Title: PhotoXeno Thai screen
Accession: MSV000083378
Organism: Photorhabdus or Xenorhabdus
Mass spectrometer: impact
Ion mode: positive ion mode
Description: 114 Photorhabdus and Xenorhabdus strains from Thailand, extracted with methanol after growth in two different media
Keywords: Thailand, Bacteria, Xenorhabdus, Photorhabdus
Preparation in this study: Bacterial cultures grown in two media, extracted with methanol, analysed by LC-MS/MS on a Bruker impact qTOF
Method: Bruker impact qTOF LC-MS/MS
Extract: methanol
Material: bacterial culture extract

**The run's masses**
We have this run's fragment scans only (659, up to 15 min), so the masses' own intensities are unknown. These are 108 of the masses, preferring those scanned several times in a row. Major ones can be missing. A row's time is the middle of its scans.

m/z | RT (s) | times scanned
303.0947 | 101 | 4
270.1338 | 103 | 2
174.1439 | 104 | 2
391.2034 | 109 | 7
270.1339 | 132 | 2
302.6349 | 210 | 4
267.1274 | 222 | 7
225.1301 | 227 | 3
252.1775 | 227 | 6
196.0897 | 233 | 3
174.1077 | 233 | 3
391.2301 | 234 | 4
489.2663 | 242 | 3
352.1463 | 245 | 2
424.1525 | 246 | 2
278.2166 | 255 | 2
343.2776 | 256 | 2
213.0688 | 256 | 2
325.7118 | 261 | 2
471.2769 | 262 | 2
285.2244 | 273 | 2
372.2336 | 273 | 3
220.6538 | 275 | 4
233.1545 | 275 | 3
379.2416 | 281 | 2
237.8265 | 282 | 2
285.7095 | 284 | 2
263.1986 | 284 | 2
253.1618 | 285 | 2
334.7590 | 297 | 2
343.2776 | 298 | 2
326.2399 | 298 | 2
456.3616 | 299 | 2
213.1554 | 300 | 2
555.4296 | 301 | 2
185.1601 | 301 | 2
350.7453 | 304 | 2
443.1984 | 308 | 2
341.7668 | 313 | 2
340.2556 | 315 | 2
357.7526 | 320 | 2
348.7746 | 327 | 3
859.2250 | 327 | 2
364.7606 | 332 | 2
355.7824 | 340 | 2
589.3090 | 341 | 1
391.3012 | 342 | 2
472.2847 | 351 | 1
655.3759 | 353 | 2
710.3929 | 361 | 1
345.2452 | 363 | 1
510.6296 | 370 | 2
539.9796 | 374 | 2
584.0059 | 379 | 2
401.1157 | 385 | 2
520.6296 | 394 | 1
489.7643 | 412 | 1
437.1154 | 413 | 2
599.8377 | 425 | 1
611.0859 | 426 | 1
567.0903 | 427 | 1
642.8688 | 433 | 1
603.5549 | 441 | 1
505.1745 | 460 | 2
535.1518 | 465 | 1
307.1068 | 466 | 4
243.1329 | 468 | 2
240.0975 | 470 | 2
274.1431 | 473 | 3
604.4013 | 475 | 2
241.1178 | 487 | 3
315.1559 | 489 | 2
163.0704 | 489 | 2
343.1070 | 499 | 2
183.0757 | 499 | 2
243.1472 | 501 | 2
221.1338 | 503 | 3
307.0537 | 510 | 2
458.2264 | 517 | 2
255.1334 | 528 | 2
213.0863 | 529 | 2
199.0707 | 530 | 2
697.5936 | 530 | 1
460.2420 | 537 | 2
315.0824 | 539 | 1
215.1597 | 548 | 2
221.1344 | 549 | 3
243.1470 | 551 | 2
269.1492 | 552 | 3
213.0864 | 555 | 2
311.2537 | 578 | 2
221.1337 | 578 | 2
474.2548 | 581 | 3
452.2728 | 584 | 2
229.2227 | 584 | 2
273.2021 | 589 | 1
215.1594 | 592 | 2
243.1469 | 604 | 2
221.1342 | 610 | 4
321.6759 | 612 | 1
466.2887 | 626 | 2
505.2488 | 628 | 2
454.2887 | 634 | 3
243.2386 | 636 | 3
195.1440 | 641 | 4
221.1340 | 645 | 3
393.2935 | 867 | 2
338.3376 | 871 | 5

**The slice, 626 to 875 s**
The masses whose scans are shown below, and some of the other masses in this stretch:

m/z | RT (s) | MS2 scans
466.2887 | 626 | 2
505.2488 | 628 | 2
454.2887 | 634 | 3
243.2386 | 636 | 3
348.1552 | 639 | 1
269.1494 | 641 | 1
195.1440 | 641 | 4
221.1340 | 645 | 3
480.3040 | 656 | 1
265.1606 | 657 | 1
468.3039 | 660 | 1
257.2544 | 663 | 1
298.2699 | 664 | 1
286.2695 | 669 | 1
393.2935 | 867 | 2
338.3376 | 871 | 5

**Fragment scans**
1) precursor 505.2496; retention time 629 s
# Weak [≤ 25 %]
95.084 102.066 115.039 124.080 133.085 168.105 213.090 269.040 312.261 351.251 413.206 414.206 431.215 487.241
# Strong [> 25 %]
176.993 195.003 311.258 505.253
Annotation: C22H43NaO9P+; most likely C22H43O9P as [M+Na]+. No structure assigned. Confidence 0.98.
Peak formulas, by exact mass:
- 133.085 C6H13O3+
- 311.258 C19H35O3+ (loss of C3H8NaO6P)
- 487.241 C22H41NaO8P+ (loss of H2O)
- 505.253 precursor

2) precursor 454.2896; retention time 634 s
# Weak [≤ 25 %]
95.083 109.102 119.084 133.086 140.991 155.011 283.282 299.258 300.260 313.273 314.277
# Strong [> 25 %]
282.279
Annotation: Likely the lipid LPE 16:0 (C21H44NO7P, [M+H]+). Confidence 0.80.
Peak formulas, by exact mass:
- 95.083 C7H11+
- 119.084 C9H11+
- 133.086 C6H13O3+
- 282.279 C18H36NO+ (loss of C3H9O6P)
- 299.258 C18H35O3+ (loss of C3H10NO4P)
- 313.273 C19H37O3+ (loss of C2H8NO4P)

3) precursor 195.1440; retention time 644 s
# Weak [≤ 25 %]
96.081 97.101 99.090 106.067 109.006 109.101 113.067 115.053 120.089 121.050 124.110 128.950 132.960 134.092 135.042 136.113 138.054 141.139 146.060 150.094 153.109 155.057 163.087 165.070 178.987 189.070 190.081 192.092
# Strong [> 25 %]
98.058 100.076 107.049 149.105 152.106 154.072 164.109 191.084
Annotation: Small ions: 99.090 C5H11N2+, 97.101 C7H13+.

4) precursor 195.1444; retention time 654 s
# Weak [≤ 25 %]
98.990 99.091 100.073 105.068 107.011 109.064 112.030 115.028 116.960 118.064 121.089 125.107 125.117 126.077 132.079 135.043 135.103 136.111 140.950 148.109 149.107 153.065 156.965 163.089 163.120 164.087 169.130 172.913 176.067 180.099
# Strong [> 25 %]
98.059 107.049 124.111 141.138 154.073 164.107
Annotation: Mass differences fit CH4O to 163.120. Small ions: 141.138 C8H17N2+, 99.091 C5H11N2+.

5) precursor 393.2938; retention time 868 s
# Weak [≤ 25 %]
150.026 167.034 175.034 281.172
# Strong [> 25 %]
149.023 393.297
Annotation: C22H42NaO4+; most likely C22H42O4 as [M+Na]+. No structure assigned.

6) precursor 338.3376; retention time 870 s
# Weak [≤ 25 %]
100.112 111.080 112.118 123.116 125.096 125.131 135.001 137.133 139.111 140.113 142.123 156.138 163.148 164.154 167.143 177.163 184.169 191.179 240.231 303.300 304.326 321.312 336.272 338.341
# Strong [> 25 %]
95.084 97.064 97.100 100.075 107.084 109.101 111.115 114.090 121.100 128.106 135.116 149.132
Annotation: Tentatively the lipid FA 22:1 amide (C22H43NO, [M+H]+). Confidence 0.50.
Peak formulas, by exact mass:
- 95.084 C7H11+
- 97.064 C6H9O+
- 97.100 C7H13+
- 100.075 C5H10NO+
- 100.112 C6H14N+
- 107.084 C8H11+
- 109.101 C8H13+
- 111.080 C7H11O+
- 111.115 C8H15+
- 114.090 C6H12NO+
- 121.100 C9H13+
- 123.116 C9H15+
- 125.096 C8H13O+
- 125.131 C9H17+
- 128.106 C7H14NO+
- 135.116 C10H15+
- 137.133 C10H17+
- 139.111 C9H15O+ (loss of C13H29N)
- 142.123 C8H16NO+ (loss of C14H28)
- 149.132 C11H17+
- 156.138 C9H18NO+ (loss of C13H26)
- 163.148 C12H19+
- 167.143 C11H19O+ (loss of C11H25N)
- 177.163 C13H21+
- 184.169 C11H22NO+ (loss of C11H22)
- 240.231 C15H30NO+ (loss of C7H14)
- 303.300 C22H39+ (loss of H2O + NH3)
- 321.312 C22H41O+ (loss of NH3)
- 338.341 precursor

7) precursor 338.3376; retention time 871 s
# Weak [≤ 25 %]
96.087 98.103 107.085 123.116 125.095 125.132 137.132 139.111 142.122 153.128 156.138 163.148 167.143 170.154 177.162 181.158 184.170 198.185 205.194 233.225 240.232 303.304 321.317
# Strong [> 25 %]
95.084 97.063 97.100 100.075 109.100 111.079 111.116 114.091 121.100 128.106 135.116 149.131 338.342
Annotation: Tentatively the lipid FA 22:1 amide (C22H43NO, [M+H]+). Confidence 0.51.
Peak formulas, by exact mass:
- 95.084 C7H11+
- 97.063 C6H9O+
- 97.100 C7H13+
- 100.075 C5H10NO+
- 107.085 C8H11+
- 109.100 C8H13+
- 111.079 C7H11O+
- 111.116 C8H15+
- 114.091 C6H12NO+
- 121.100 C9H13+
- 123.116 C9H15+
- 125.095 C8H13O+
- 125.132 C9H17+
- 128.106 C7H14NO+
- 135.116 C10H15+
- 137.132 C10H17+
- 139.111 C9H15O+ (loss of C13H29N)
- 142.122 C8H16NO+ (loss of C14H28)
- 149.131 C11H17+
- 153.128 C10H17O+ (loss of C12H27N)
- 156.138 C9H18NO+ (loss of C13H26)
- 163.148 C12H19+
- 167.143 C11H19O+ (loss of C11H25N)
- 170.154 C10H20NO+ (loss of C12H24)
- 177.162 C13H21+
- 181.158 C12H21O+ (loss of C10H23N)
- 184.170 C11H22NO+ (loss of C11H22)
- 198.185 C12H24NO+ (loss of C10H20)
- 240.232 C15H30NO+ (loss of C7H14)
- 303.304 C22H39+ (loss of H2O + NH3)
- 321.317 C22H41O+ (loss of NH3)
- 338.342 precursor

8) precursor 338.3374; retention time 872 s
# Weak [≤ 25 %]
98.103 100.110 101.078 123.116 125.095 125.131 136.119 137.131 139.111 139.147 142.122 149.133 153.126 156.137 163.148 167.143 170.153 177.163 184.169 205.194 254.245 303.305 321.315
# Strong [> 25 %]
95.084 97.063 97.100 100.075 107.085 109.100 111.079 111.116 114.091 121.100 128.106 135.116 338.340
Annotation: Tentatively the lipid FA 22:1 amide (C22H43NO, [M+H]+). Confidence 0.51.
Peak formulas, by exact mass:
- 95.084 C7H11+
- 97.063 C6H9O+
- 97.100 C7H13+
- 100.075 C5H10NO+
- 100.110 C6H14N+
- 107.085 C8H11+
- 109.100 C8H13+
- 111.079 C7H11O+
- 111.116 C8H15+
- 114.091 C6H12NO+
- 121.100 C9H13+
- 123.116 C9H15+
- 125.095 C8H13O+
- 125.131 C9H17+
- 128.106 C7H14NO+
- 135.116 C10H15+
- 137.131 C10H17+
- 139.111 C9H15O+ (loss of C13H29N)
- 139.147 C10H19+ (loss of C12H25NO)
- 142.122 C8H16NO+ (loss of C14H28)
- 149.133 C11H17+
- 153.126 C10H17O+ (loss of C12H27N)
- 156.137 C9H18NO+ (loss of C13H26)
- 163.148 C12H19+
- 167.143 C11H19O+ (loss of C11H25N)
- 170.153 C10H20NO+ (loss of C12H24)
- 177.163 C13H21+
- 184.169 C11H22NO+ (loss of C11H22)
- 254.245 C16H32NO+ (loss of C6H12)
- 303.305 C22H39+ (loss of H2O + NH3)
- 321.315 C22H41O+ (loss of NH3)
- 338.340 precursor

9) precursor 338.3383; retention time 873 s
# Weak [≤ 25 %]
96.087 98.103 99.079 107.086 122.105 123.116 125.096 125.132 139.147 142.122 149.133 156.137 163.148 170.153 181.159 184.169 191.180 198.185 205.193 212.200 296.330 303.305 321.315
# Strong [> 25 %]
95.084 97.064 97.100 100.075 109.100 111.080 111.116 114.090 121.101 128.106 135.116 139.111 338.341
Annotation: Tentatively the lipid FA 22:1 amide (C22H43NO, [M+H]+). Confidence 0.51.
Peak formulas, by exact mass:
- 95.084 C7H11+
- 97.064 C6H9O+
- 97.100 C7H13+
- 99.079 C6H11O+
- 100.075 C5H10NO+
- 107.086 C8H11+
- 109.100 C8H13+
- 111.080 C7H11O+
- 111.116 C8H15+
- 114.090 C6H12NO+
- 121.101 C9H13+
- 123.116 C9H15+
- 125.096 C8H13O+
- 125.132 C9H17+
- 128.106 C7H14NO+
- 135.116 C10H15+
- 139.111 C9H15O+ (loss of C13H29N)
- 139.147 C10H19+ (loss of C12H25NO)
- 142.122 C8H16NO+ (loss of C14H28)
- 149.133 C11H17+
- 156.137 C9H18NO+ (loss of C13H26)
- 163.148 C12H19+
- 170.153 C10H20NO+ (loss of C12H24)
- 181.159 C12H21O+ (loss of C10H23N)
- 184.169 C11H22NO+ (loss of C11H22)
- 198.185 C12H24NO+ (loss of C10H20)
- 212.200 C13H26NO+ (loss of C9H18)
- 296.330 C20H42N+ (loss of C2H2O)
- 303.305 C22H39+ (loss of H2O + NH3)
- 321.315 C22H41O+ (loss of NH3)
- 338.341 precursor

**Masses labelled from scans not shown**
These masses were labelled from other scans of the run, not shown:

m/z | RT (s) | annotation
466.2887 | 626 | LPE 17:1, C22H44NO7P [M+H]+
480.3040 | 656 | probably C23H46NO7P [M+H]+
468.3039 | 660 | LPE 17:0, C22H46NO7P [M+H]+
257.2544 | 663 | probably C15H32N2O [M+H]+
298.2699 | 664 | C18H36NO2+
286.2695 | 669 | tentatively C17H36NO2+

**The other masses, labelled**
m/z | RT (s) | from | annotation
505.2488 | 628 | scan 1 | probably C22H43O9P [M+Na]+
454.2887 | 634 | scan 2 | likely LPE 16:0, C21H44NO7P [M+H]+
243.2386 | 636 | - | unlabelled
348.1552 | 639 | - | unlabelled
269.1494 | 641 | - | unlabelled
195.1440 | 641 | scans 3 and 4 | unlabelled
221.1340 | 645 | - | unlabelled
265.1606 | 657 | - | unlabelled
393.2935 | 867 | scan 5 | probably C22H42O4 [M+Na]+
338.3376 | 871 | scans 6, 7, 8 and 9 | tentatively FA 22:1 amide, C22H43NO [M+H]+, usually a lab contaminant